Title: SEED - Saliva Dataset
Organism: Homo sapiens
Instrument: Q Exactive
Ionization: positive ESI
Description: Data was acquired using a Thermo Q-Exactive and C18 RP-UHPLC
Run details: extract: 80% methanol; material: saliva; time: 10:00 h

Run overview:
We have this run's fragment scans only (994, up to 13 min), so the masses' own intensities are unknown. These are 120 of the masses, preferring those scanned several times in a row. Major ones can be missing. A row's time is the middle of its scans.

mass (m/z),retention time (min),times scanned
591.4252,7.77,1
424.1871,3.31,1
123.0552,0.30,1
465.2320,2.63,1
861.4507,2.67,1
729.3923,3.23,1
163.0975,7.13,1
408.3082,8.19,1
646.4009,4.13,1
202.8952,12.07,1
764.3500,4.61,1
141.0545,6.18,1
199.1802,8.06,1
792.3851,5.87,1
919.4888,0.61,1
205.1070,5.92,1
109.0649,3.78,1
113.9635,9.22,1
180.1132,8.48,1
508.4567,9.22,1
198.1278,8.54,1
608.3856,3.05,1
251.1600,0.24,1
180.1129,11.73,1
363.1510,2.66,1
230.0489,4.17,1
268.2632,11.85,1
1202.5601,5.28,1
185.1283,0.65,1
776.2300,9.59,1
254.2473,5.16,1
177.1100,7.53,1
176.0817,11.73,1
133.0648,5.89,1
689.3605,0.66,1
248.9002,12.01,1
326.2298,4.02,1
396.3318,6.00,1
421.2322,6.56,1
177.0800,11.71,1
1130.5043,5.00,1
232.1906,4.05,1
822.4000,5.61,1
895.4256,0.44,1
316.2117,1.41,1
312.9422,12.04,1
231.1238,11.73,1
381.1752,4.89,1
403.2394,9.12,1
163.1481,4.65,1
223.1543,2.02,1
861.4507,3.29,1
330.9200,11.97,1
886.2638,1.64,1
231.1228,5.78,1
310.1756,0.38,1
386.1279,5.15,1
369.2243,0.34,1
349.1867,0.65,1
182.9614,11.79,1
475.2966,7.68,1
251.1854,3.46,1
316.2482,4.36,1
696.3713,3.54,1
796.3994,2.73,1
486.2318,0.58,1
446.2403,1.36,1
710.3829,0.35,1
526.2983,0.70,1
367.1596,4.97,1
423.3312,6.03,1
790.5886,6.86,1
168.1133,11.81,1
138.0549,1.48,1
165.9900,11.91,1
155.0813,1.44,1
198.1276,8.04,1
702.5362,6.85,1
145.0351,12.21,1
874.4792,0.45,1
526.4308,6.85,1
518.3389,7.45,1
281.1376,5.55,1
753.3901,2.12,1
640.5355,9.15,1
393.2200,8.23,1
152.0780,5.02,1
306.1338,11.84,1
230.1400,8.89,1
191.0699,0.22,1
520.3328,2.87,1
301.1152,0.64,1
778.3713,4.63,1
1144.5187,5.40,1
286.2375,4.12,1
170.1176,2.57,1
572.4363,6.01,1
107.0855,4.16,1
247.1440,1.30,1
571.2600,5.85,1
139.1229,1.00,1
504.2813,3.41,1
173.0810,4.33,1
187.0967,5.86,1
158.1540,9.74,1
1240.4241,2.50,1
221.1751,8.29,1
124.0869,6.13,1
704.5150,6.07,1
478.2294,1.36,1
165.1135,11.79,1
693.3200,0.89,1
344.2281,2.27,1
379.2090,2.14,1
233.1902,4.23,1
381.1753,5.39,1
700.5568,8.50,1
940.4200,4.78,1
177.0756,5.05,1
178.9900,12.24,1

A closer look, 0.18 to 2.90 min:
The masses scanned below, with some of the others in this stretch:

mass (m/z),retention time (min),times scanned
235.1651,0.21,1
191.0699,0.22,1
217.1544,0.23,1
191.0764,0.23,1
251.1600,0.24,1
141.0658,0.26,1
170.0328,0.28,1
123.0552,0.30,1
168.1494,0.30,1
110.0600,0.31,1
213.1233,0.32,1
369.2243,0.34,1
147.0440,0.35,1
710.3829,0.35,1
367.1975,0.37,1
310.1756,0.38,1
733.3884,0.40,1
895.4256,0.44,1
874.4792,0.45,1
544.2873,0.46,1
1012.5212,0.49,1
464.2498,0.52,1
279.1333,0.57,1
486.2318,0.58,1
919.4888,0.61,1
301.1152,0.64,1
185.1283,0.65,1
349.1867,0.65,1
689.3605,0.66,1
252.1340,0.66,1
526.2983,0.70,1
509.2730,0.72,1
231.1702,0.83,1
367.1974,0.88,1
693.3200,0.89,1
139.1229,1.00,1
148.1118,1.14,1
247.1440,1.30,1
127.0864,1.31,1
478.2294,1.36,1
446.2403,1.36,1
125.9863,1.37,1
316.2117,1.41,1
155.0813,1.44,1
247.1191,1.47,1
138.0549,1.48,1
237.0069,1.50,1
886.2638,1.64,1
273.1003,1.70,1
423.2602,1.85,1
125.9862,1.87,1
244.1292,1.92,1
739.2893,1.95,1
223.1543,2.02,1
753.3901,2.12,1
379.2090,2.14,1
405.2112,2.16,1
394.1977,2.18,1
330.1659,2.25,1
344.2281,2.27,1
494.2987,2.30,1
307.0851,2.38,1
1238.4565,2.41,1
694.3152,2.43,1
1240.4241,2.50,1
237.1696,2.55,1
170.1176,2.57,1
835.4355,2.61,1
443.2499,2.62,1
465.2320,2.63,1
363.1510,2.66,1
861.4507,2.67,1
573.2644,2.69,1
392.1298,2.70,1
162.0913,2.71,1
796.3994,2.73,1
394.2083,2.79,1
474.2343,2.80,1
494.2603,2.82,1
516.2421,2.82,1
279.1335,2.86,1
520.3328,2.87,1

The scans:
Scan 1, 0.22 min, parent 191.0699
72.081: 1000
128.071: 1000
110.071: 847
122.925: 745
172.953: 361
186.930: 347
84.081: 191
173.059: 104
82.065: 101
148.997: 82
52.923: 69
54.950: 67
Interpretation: Neutral losses: H2O to 173.059. Fragments with one fitting formula: 128.071 C6H10NO2+, 110.071 C5H8N3+, 84.081 C5H10N+, 82.065 C5H8N+, 72.081 C4H10N+. Commonly read as 110.071 (histidine immonium), 84.081 (lysine or pipecolate immonium), though other structures fit.

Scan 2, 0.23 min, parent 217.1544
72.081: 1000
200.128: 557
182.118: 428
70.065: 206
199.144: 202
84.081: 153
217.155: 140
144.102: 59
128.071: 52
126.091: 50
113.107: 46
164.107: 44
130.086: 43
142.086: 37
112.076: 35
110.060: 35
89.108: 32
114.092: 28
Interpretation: Likely formula C10H20N2O3 ([M+H]+, ion C10H21N2O3+).
Peak formulas, by exact mass: m/z 70.065 C4H8N+; m/z 72.081 C4H10N+; m/z 84.081 C5H10N+; m/z 113.107 C6H13N2+; m/z 126.091 C7H12NO+ loss of C3H9NO2; m/z 128.071 C6H10NO2+ loss of C4H11NO; m/z 130.086 C6H12NO2+ loss of C4H9NO; m/z 144.102 C7H14NO2+ loss of C3H7NO; m/z 164.107 C10H14NO+ loss of 2 H2O + NH3; m/z 182.118 C10H16NO2+ loss of H2O + NH3; m/z 199.144 C10H19N2O2+ loss of H2O; m/z 200.128 C10H18NO3+ loss of NH3; m/z 217.155 C10H21N2O3+ precursor

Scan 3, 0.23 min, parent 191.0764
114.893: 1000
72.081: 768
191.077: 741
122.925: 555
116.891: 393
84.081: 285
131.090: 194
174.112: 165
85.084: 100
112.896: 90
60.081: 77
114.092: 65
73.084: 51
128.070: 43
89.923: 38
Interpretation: Unassigned.

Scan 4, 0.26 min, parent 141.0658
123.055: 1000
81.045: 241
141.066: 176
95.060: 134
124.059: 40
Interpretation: Tentatively imidazole propionate, O=C(O)CCc1c[nH]cn1 (C6H8N2O2, [M+H]+).
Peak formulas, by exact mass: m/z 81.045 C4H5N2+ loss of C2H4O2; m/z 95.060 C5H7N2+ loss of CH2O2; m/z 123.055 C6H7N2O+ loss of H2O; m/z 141.066 C6H9N2O2+ precursor
Possible structures for C6H8N2O2 [M+H]+ (probability): imidazole propionate, O=C(O)CCc1c[nH]cn1 (53%); 2-(1,2-dihydropyrazin-2-yl)acetic acid, O=C(O)CC1C=NC=CN1 (5%); none of these (42%)

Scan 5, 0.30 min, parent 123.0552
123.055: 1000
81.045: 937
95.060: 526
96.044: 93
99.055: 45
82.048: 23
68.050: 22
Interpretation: Comes out with scan 4, and the two masses fit one molecule, C6H8N2O2, as [M+H]+ there and [M+H-H2O]+ here. That would make the ion C6H7N2O+.
Peak formulas, by exact mass: m/z 81.045 C4H5N2+ loss of C2H2O; m/z 95.060 C5H7N2+ loss of CO; m/z 96.044 C5H6NO+ loss of HCN; m/z 123.055 C6H7N2O+ precursor

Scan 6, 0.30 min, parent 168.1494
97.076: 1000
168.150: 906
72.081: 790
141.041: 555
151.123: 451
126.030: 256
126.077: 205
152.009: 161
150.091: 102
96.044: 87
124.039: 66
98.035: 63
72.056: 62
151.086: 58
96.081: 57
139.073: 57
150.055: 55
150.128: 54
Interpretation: Likely formula C9H17N3 ([M+H]+, ion C9H18N3+).
Peak formulas, by exact mass: m/z 72.081 C4H10N+ loss of C5H8N2; m/z 96.081 C6H10N+ loss of C3H8N2; m/z 97.076 C5H9N2+ loss of C4H9N; m/z 151.123 C9H15N2+ loss of NH3; m/z 168.150 C9H18N3+ precursor

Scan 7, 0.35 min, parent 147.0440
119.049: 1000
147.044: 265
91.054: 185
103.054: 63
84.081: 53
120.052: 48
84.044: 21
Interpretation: The ion is C9H7O2+. May be an in-source fragment.
Peak formulas, by exact mass: m/z 91.054 C7H7+ loss of C2O2; m/z 103.054 C8H7+ loss of CO2; m/z 119.049 C8H7O+ loss of CO; m/z 147.044 C9H7O2+ precursor

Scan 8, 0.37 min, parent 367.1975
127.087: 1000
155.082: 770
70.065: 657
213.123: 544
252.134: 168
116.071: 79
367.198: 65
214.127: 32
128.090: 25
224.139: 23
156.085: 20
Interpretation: [M+H]+ of C17H26N4O5; a weak lead is NCC(=O)N1CCCC1C(=O)N1CCCC1C(=O)N1CCCC1C(=O)O or something close to it. Class: Polypeptides.
Peak formulas, by exact mass: m/z 70.065 C4H8N+; m/z 116.071 C5H10NO2+; m/z 127.087 C6H11N2O+; m/z 155.082 C7H11N2O2+; m/z 213.123 C10H17N2O3+; m/z 252.134 C12H18N3O3+; m/z 367.198 C17H27N4O5+ precursor

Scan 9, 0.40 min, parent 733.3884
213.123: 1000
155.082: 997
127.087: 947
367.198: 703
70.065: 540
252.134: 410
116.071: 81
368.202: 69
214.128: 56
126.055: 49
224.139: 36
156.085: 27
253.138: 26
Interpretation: Comes out with scan 8, and together they fit one molecule, C17H26N4O5, as [M+H]+ there and [2M+H]+ here. So this ion is probably C34H53N8O10+.
Peak formulas, by exact mass: m/z 70.065 C4H8N+; m/z 116.071 C5H10NO2+; m/z 126.055 C6H8NO2+; m/z 127.087 C6H11N2O+; m/z 155.082 C7H11N2O2+; m/z 213.123 C10H17N2O3+; m/z 252.134 C12H18N3O3+; m/z 367.198 C17H27N4O5+

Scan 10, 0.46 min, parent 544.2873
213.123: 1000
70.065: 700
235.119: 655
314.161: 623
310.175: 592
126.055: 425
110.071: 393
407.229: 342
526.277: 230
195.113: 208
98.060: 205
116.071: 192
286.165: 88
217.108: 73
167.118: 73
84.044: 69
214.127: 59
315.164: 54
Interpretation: Formula candidates: C26H38N7O6+, score 0.22. Neutral losses: H2O to 526.277. Fragments with one fitting formula: 167.118 C9H15N2O+, 126.055 C6H8NO2+, 116.071 C5H10NO2+, 110.071 C5H8N3+, 98.060 C5H8NO+, 84.044 C4H6NO+, 70.065 C4H8N+. Commonly read as 110.071 (histidine immonium), 70.065 (proline immonium), though other structures fit.

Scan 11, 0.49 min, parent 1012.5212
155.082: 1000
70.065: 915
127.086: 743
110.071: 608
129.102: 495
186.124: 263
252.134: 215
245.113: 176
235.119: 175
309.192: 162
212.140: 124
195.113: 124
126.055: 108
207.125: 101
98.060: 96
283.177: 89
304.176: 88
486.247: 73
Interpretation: The ion is C46H70N13O13+.
Peak formulas, by exact mass: m/z 70.065 C4H8N+; m/z 98.060 C5H8NO+; m/z 110.071 C5H8N3+; m/z 126.055 C6H8NO2+; m/z 127.086 C6H11N2O+; m/z 129.102 C6H13N2O+; m/z 155.082 C7H11N2O2+; m/z 186.124 C8H16N3O2+; m/z 195.113 C10H15N2O2+; m/z 207.125 C10H15N4O+; m/z 212.140 C10H18N3O2+; m/z 235.119 C11H15N4O2+; m/z 245.113 C10H17N2O5+; m/z 252.134 C12H18N3O3+; m/z 283.177 C13H23N4O3+; m/z 309.192 C15H25N4O3+

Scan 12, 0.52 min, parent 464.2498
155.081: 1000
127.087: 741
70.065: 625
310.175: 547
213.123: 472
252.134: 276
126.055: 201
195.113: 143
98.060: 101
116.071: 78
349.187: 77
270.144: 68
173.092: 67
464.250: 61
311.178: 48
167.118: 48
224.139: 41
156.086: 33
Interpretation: Likely NCC(=O)N1CCCC1C(=O)N1CCCC1C(=O)N1CCCC1C(=O)N1CCCC1C(=O)O or a close isomer (C22H33N5O6, [M+H]+).
Peak formulas, by exact mass: m/z 70.065 C4H8N+; m/z 98.060 C5H8NO+; m/z 116.071 C5H10NO2+; m/z 126.055 C6H8NO2+; m/z 127.087 C6H11N2O+; m/z 155.081 C7H11N2O2+; m/z 167.118 C9H15N2O+; m/z 173.092 C7H13N2O3+; m/z 195.113 C10H15N2O2+; m/z 213.123 C10H17N2O3+; m/z 224.139 C11H18N3O2+; m/z 252.134 C12H18N3O3+; m/z 270.144 C12H20N3O4+; m/z 310.175 C15H24N3O4+; m/z 349.187 C17H25N4O4+; m/z 464.250 C22H34N5O6+ precursor

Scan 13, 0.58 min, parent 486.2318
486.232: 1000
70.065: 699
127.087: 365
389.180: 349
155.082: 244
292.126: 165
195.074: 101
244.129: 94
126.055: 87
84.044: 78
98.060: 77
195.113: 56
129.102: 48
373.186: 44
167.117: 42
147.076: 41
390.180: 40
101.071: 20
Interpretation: Appears at about the same time as scan 12, and the two masses fit one molecule, C22H33N5O6, as [M+H]+ there and [M+Na]+ here. So this ion is probably C22H33N5NaO6+.
Peak formulas, by exact mass: m/z 70.065 C4H8N+; m/z 84.044 C4H6NO+; m/z 98.060 C5H8NO+; m/z 126.055 C6H8NO2+; m/z 127.087 C6H11N2O+; m/z 129.102 C6H13N2O+; m/z 147.076 C5H11N2O3+; m/z 155.082 C7H11N2O2+; m/z 167.117 C9H15N2O+; m/z 195.074 C7H12N2NaO3+; m/z 195.113 C10H15N2O2+; m/z 244.129 C10H18N3O4+; m/z 292.126 C12H19N3NaO4+; m/z 373.186 C17H26N4NaO4+; m/z 389.180 C17H26N4NaO5+ loss of C5H7NO; m/z 486.232 C22H33N5NaO6+ precursor
Possible structures for C22H33N5O6 [M+Na]+ (probability): NCC(=O)N1CCCC1C(=O)N1CCCC1C(=O)N1CCCC1C(=O)N1CCCC1C(=O)O (43%); none of these (57%)

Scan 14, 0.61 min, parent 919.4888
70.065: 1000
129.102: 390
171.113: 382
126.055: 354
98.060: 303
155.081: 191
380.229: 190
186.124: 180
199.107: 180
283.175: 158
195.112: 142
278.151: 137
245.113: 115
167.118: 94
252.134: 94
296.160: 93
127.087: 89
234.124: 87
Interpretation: Fragments with one fitting formula: 171.113 C8H15N2O2+, 167.118 C9H15N2O+, 155.081 C7H11N2O2+, 129.102 C6H13N2O+, 127.087 C6H11N2O+, 126.055 C6H8NO2+, 98.060 C5H8NO+, 70.065 C4H8N+. Commonly read as 70.065 (proline immonium), though other structures fit.

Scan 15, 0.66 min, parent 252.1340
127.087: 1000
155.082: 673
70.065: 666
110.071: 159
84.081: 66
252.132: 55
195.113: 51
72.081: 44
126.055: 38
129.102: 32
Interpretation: Tentative composition C12H18N3O3+.
Peak formulas, by exact mass: m/z 70.065 C4H8N+; m/z 72.081 C4H10N+; m/z 84.081 C5H10N+; m/z 110.071 C5H8N3+; m/z 127.087 C6H11N2O+; m/z 155.082 C7H11N2O2+ loss of C5H7NO; m/z 195.113 C10H15N2O2+ loss of C2H3NO; m/z 252.132 C12H18N3O3+ precursor

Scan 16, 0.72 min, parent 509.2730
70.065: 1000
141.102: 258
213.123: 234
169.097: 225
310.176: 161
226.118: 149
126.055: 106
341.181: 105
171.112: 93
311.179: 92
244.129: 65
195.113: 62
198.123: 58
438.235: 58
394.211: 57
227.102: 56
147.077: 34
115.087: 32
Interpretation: Likely formula C23H36N6O7 ([M+H]+, ion C23H37N6O7+).
Peak formulas, by exact mass: m/z 70.065 C4H8N+; m/z 126.055 C6H8NO2+; m/z 141.102 C7H13N2O+; m/z 169.097 C8H13N2O2+; m/z 171.112 C8H15N2O2+; m/z 195.113 C10H15N2O2+; m/z 213.123 C10H17N2O3+; m/z 226.118 C10H16N3O3+; m/z 227.102 C10H15N2O4+; m/z 244.129 C10H18N3O4+; m/z 310.176 C15H24N3O4+; m/z 438.235 C20H32N5O6+ loss of C3H5NO
Possible structures for C23H36N6O7 [M+H]+ (probability): CC(N)C(=O)N1CCCC1C(=O)N1CCCC1C(=O)NC(CCC(N)=O)C(=O)N1CCCC1C(=O)O (in silico) (22%); none of these (78%)

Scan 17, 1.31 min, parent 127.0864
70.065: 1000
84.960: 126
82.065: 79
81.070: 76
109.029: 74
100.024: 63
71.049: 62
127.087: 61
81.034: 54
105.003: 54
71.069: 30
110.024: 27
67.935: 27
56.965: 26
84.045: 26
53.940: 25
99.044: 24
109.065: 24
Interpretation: Likely formula C6H10N2O ([M+H]+, ion C6H11N2O+).
Peak formulas, by exact mass: m/z 70.065 C4H8N+ loss of C2H3NO; m/z 71.049 C4H7O+ loss of C2H4N2; m/z 81.034 C5H5O+ loss of CH6N2; m/z 82.065 C5H8N+ loss of CH3NO; m/z 127.087 C6H11N2O+ precursor

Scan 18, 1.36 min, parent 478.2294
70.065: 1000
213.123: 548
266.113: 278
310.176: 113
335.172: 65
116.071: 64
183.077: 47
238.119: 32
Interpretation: Likely formula C22H31N5O7 ([M+H]+, ion C22H32N5O7+).
Peak formulas, by exact mass: m/z 70.065 C4H8N+; m/z 116.071 C5H10NO2+; m/z 183.077 C8H11N2O3+; m/z 213.123 C10H17N2O3+; m/z 266.113 C12H16N3O4+; m/z 310.176 C15H24N3O4+; m/z 335.172 C16H23N4O4+
Possible structures for C22H31N5O7 [M+H]+ (probability): O=C1CCC(C(=O)NCC(=O)N2CCCC2C(=O)N2CCCC2C(=O)N2CCCC2C(=O)O)N1 (in silico) (20%); none of these (80%)

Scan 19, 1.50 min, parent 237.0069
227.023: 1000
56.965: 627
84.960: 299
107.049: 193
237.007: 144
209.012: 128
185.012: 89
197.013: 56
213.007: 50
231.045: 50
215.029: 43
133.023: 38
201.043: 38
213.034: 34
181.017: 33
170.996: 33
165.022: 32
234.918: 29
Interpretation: Reads as calcium adduct ion (CaC9H9O5+).

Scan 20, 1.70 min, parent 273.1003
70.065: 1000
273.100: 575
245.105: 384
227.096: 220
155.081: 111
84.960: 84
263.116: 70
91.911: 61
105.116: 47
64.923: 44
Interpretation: Formula candidates: C12H18ClN2O3+, score 0.12. Neutral losses: CO to 245.105, CH2O2 to 227.096. Fragments with one fitting formula: 155.081 C7H11N2O2+, 70.065 C4H8N+. Commonly read as 70.065 (proline immonium), though other structures fit.

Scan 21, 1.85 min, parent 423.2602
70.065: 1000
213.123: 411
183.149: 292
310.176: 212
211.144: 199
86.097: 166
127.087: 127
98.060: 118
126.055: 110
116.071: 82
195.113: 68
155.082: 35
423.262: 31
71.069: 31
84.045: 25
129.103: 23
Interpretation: Likely formula C21H34N4O5 ([M+H]+, ion C21H35N4O5+). Class: Polypeptides.
Peak formulas, by exact mass: m/z 70.065 C4H8N+; m/z 86.097 C5H12N+; m/z 98.060 C5H8NO+; m/z 116.071 C5H10NO2+; m/z 126.055 C6H8NO2+; m/z 127.087 C6H11N2O+; m/z 183.149 C10H19N2O+; m/z 195.113 C10H15N2O2+; m/z 211.144 C11H19N2O2+; m/z 213.123 C10H17N2O3+; m/z 310.176 C15H24N3O4+; m/z 423.262 C21H35N4O5+ precursor
Possible structures for C21H34N4O5 [M+H]+ (probability): CC(C)CC(N)C(=O)N1CCCC1C(=O)N1CCCC1C(=O)N1CCCC1C(=O)O (in silico) (12%); CCC(C)C(N)C(=O)N1CCCC1C(=O)N1CCCC1C(=O)N1CCCC1C(=O)O (in silico) (9%); none of these (79%)

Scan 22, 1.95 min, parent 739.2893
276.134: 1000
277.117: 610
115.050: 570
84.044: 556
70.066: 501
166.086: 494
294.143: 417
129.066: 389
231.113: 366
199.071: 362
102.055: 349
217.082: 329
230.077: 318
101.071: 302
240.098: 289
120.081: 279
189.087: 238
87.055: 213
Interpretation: Likely formula C30H42N8O14 ([M+H]+, ion C30H43N8O14+).
Peak formulas, by exact mass: m/z 70.066 C4H8N+; m/z 84.044 C4H6NO+; m/z 87.055 C3H7N2O+; m/z 101.071 C4H9N2O+; m/z 102.055 C4H8NO2+; m/z 115.050 C4H7N2O2+; m/z 120.081 C8H10N+; m/z 129.066 C5H9N2O2+; m/z 166.086 C9H12NO2+; m/z 189.087 C7H13N2O4+; m/z 199.071 C8H11N2O4+; m/z 217.082 C8H13N2O5+; m/z 230.077 C8H12N3O5+; m/z 231.113 C13H15N2O2+; m/z 240.098 C10H14N3O4+; m/z 276.134 C14H18N3O3+; m/z 277.117 C12H15N5O3+•; m/z 294.143 C12H18N6O3+•

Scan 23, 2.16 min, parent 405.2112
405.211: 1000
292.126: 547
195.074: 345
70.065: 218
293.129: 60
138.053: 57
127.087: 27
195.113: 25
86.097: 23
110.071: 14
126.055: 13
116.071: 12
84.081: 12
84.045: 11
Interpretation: Likely formula C18H30N4O5 ([M+Na]+, ion C18H30N4NaO5+). Class: Polypeptides.
Peak formulas, by exact mass: m/z 70.065 C4H8N+; m/z 86.097 C5H12N+; m/z 127.087 C6H11N2O+; m/z 138.053 C5H9NNaO2+; m/z 195.074 C7H12N2NaO3+; m/z 195.113 C10H15N2O2+; m/z 292.126 C12H19N3NaO4+; m/z 405.211 C18H30N4NaO5+ precursor
Possible structures for C18H30N4O5 [M+Na]+ (probability): CC(C)CC(NC(=O)C1CCCN1C(=O)C1CCCN1C(=O)CN)C(=O)O (in silico) (9%); CCC(C)C(NC(=O)C1CCCN1C(=O)C1CCCN1C(=O)CN)C(=O)O (in silico) (7%); none of these (84%)

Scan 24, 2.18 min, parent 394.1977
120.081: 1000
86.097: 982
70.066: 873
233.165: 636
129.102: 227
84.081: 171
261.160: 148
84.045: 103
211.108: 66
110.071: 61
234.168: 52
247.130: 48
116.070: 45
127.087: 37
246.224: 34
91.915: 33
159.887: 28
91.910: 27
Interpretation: Likely formula C19H27N3O6 ([M+H]+, ion C19H28N3O6+).
Peak formulas, by exact mass: m/z 70.066 C4H8N+; m/z 84.045 C4H6NO+; m/z 84.081 C5H10N+; m/z 86.097 C5H12N+; m/z 110.071 C5H8N3+; m/z 116.070 C5H10NO2+; m/z 120.081 C8H10N+; m/z 129.102 C6H13N2O+; m/z 211.108 C10H15N2O3+; m/z 233.165 C14H21N2O+; m/z 247.130 C10H19N2O5+; m/z 261.160 C15H21N2O2+
Possible structures for C19H27N3O6 [M+H]+ (probability): Ile-Phe-Asp, CCC(C)C(N)C(=O)NC(Cc1ccccc1)C(=O)NC(CC(=O)O)C(=O)O (51%); Leu-Phe-Asp, CC(C)CC(N)C(=O)NC(Cc1ccccc1)C(=O)NC(CC(=O)O)C(=O)O (9%); none of these (40%)

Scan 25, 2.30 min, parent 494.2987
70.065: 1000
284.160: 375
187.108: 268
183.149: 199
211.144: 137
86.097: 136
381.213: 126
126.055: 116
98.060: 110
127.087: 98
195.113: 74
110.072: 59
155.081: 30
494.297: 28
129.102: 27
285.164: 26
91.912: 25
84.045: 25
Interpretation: Likely formula C24H39N5O6 ([M+H]+, ion C24H40N5O6+).
Peak formulas, by exact mass: m/z 70.065 C4H8N+; m/z 86.097 C5H12N+; m/z 98.060 C5H8NO+; m/z 110.072 C5H8N3+; m/z 126.055 C6H8NO2+; m/z 127.087 C6H11N2O+; m/z 183.149 C10H19N2O+; m/z 187.108 C8H15N2O3+; m/z 195.113 C10H15N2O2+; m/z 211.144 C11H19N2O2+; m/z 284.160 C13H22N3O4+; m/z 381.213 C18H29N4O5+; m/z 494.297 C24H40N5O6+ precursor

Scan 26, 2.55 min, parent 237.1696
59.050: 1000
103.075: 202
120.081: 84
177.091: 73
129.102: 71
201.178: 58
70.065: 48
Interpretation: Likely formula C11H24O5 ([M+H]+, ion C11H25O5+).
Peak formulas, by exact mass: m/z 59.050 C3H7O+; m/z 103.075 C5H11O2+

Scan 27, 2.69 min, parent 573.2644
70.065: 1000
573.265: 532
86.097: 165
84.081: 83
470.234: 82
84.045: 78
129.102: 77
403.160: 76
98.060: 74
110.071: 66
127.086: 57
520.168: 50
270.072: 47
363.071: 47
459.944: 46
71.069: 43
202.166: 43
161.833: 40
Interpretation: Likely formula C25H38N6O8 ([M+Na]+, ion C25H38N6NaO8+). Class: Polypeptides. This ion alone may not settle the call.
Peak formulas, by exact mass: m/z 70.065 C4H8N+; m/z 84.045 C4H6NO+; m/z 84.081 C5H10N+; m/z 86.097 C5H12N+; m/z 98.060 C5H8NO+; m/z 110.071 C5H8N3+; m/z 127.086 C6H11N2O+; m/z 129.102 C6H13N2O+; m/z 202.166 C8H20N5O+; m/z 270.072 C10H12N3O6+; m/z 403.160 C17H24N4NaO6+; m/z 573.265 C25H38N6NaO8+ precursor

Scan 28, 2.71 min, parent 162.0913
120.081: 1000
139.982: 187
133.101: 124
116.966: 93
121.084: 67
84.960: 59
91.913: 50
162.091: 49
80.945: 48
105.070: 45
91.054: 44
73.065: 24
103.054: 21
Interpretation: The ion is C10H12NO+. May be an in-source fragment.
Peak formulas, by exact mass: m/z 91.054 C7H7+ loss of C3H5NO; m/z 105.070 C8H9+ loss of C2H3NO; m/z 120.081 C8H10N+ loss of C2H2O; m/z 162.091 C10H12NO+ precursor

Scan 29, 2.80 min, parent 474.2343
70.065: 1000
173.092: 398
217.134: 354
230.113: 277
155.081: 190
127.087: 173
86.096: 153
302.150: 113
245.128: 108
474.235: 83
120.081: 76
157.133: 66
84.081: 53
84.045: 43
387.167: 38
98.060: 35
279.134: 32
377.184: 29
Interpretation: Likely formula C23H31N5O6 ([M+H]+, ion C23H32N5O6+). Class: Polypeptides.
Peak formulas, by exact mass: m/z 70.065 C4H8N+; m/z 84.045 C4H6NO+; m/z 84.081 C5H10N+; m/z 86.096 C5H12N+; m/z 120.081 C8H10N+; m/z 127.087 C6H11N2O+; m/z 155.081 C7H11N2O2+; m/z 157.133 C8H17N2O+; m/z 173.092 C7H13N2O3+; m/z 217.134 C13H17N2O+; m/z 230.113 C9H16N3O4+; m/z 245.128 C14H17N2O2+; m/z 302.150 C16H20N3O3+; m/z 474.235 C23H32N5O6+ precursor
Possible structures for C23H31N5O6 [M+H]+ (probability): O=C(O)CNC(=O)C1CCCN1C(=O)CNC(=O)C(Cc1ccccc1)NC(=O)C1CCCN1 (in silico) (15%); none of these (85%)

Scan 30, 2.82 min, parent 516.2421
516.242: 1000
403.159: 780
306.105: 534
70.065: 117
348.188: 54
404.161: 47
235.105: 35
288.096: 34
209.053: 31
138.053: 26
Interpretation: Likely formula C23H35N5O7 ([M+Na]+, ion C23H35N5NaO7+). Class: Polypeptides.
Peak formulas, by exact mass: m/z 70.065 C4H8N+; m/z 235.105 C10H16N2NaO3+; m/z 288.096 C12H15N3NaO4+; m/z 348.188 C13H26N5O6+; m/z 403.159 C17H24N4NaO6+; m/z 516.242 C23H35N5NaO7+ precursor

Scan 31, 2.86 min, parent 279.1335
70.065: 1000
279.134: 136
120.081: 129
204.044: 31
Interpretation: The ion is C14H19N2O4+.
Peak formulas, by exact mass: m/z 70.065 C4H8N+; m/z 120.081 C8H10N+; m/z 279.134 C14H19N2O4+ precursor

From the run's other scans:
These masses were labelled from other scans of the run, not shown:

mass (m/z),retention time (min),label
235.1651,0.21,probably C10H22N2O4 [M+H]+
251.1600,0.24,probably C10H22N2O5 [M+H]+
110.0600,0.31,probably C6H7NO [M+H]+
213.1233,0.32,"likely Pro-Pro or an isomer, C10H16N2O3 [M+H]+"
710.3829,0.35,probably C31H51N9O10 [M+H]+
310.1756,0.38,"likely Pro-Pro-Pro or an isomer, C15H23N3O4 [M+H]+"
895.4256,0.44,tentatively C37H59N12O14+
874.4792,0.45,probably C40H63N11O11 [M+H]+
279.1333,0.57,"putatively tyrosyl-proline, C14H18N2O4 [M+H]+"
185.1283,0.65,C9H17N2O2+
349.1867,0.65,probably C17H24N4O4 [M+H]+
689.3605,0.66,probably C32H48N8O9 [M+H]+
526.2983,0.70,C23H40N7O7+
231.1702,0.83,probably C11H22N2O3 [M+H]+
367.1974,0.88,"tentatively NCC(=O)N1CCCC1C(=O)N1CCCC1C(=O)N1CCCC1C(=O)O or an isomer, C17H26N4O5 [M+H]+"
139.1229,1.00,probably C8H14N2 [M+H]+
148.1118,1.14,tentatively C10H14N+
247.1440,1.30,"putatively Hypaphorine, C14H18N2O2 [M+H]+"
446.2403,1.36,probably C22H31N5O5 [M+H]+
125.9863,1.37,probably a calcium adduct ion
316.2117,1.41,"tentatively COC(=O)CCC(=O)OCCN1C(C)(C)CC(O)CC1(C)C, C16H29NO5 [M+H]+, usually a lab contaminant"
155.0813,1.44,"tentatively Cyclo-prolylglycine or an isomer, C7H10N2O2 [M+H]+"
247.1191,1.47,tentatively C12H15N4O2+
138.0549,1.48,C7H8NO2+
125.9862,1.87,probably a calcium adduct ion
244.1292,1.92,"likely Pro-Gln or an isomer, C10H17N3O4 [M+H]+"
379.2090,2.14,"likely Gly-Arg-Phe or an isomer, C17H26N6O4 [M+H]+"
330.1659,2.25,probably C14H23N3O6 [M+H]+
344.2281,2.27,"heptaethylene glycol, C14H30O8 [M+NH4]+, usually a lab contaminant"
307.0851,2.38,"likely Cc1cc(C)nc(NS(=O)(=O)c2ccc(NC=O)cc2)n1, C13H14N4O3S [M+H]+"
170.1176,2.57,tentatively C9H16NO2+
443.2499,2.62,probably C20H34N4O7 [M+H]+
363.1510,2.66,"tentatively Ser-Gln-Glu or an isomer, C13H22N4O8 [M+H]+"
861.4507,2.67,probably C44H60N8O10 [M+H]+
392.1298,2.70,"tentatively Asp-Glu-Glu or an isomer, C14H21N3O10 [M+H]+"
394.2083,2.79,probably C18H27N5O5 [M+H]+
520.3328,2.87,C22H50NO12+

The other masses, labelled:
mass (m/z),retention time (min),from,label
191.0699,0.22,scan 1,unknown
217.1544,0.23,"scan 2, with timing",probably [M+H-H2O]+ of the molecule that gives 235.1651 (C10H22N2O4)
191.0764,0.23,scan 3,unknown
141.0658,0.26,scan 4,"tentatively imidazole propionate, C6H8N2O2 [M+H]+"
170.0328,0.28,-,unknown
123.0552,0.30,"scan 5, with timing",probably [M+H-H2O]+ of the molecule that gives 141.0658 (tentatively imidazole propionate)
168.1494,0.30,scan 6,probably C9H17N3 [M+H]+
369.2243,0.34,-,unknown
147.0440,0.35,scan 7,C9H7O2+
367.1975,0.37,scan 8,"tentatively NCC(=O)N1CCCC1C(=O)N1CCCC1C(=O)N1CCCC1C(=O)O or an isomer, C17H26N4O5 [M+H]+"
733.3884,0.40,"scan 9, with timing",probably [2M+H]+ of the molecule that gives 367.1975 (tentatively NCC(=O)N1CCCC1C(=O)N1CCCC1C(=O)N1CCCC1C(=O)O or an isomer)
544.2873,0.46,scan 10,unknown
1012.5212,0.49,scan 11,C46H70N13O13+
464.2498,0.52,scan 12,"likely NCC(=O)N1CCCC1C(=O)N1CCCC1C(=O)N1CCCC1C(=O)N1CCCC1C(=O)O or an isomer, C22H33N5O6 [M+H]+"
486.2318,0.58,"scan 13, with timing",probably [M+Na]+ of the molecule that gives 464.2498 (C22H33N5O6)
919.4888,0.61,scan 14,unknown
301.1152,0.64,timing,probably [M+Na]+ of the molecule that gives 279.1333 (putatively tyrosyl-proline)
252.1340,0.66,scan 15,tentatively C12H18N3O3+
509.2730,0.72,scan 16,probably C23H36N6O7 [M+H]+
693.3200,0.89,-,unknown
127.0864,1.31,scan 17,probably C6H10N2O [M+H]+
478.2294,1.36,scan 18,probably C22H31N5O7 [M+H]+
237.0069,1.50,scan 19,probably a calcium adduct ion
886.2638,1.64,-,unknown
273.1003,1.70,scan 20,unknown
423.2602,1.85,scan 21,probably C21H34N4O5 [M+H]+
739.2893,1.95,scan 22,probably C30H42N8O14 [M+H]+
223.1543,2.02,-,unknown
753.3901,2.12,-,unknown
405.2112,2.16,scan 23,probably C18H30N4O5 [M+Na]+
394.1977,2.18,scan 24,probably C19H27N3O6 [M+H]+
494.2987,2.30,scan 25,probably C24H39N5O6 [M+H]+
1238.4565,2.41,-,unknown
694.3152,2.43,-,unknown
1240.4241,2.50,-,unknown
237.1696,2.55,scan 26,probably C11H24O5 [M+H]+
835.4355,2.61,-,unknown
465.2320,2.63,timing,probably [M+Na]+ of the molecule that gives 443.2499 (C20H34N4O7)
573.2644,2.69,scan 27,probably C25H38N6O8 [M+Na]+
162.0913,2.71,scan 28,C10H12NO+
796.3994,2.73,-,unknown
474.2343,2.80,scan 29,probably C23H31N5O6 [M+H]+
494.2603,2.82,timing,probably [M+H]+ of the molecule that gives 516.2421 (C23H35N5O7)
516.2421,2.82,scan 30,probably C23H35N5O7 [M+Na]+
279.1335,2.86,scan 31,C14H19N2O4+

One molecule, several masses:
- At 0.21 min, 2 masses probably come from one molecule, C10H22N2O4: 235.1651 [M+H]+ and 217.1544 [M+H-H2O]+.
- At 0.26 min, 2 masses probably come from one molecule, tentatively imidazole propionate (C6H8N2O2): 141.0658 [M+H]+ and 123.0552 [M+H-H2O]+.
- At 0.37 min, 2 masses probably come from one molecule, tentatively NCC(=O)N1CCCC1C(=O)N1CCCC1C(=O)N1CCCC1C(=O)O or an isomer (C17H26N4O5): 367.1975 [M+H]+ and 733.3884 [2M+H]+.
- At 0.52 min, 2 masses probably come from one molecule, likely NCC(=O)N1CCCC1C(=O)N1CCCC1C(=O)N1CCCC1C(=O)N1CCCC1C(=O)O or an isomer (C22H33N5O6): 464.2498 [M+H]+ and 486.2318 [M+Na]+.
- At 0.57 min, 2 masses probably come from one molecule, putatively tyrosyl-proline (C14H18N2O4): 279.1333 [M+H]+ and 301.1152 [M+Na]+.
- At 2.62 min, 2 masses probably come from one molecule, C20H34N4O7: 443.2499 [M+H]+ and 465.2320 [M+Na]+.
- At 2.82 min, 2 masses probably come from one molecule, C23H35N5O7: 516.2421 [M+Na]+ and 494.2603 [M+H]+.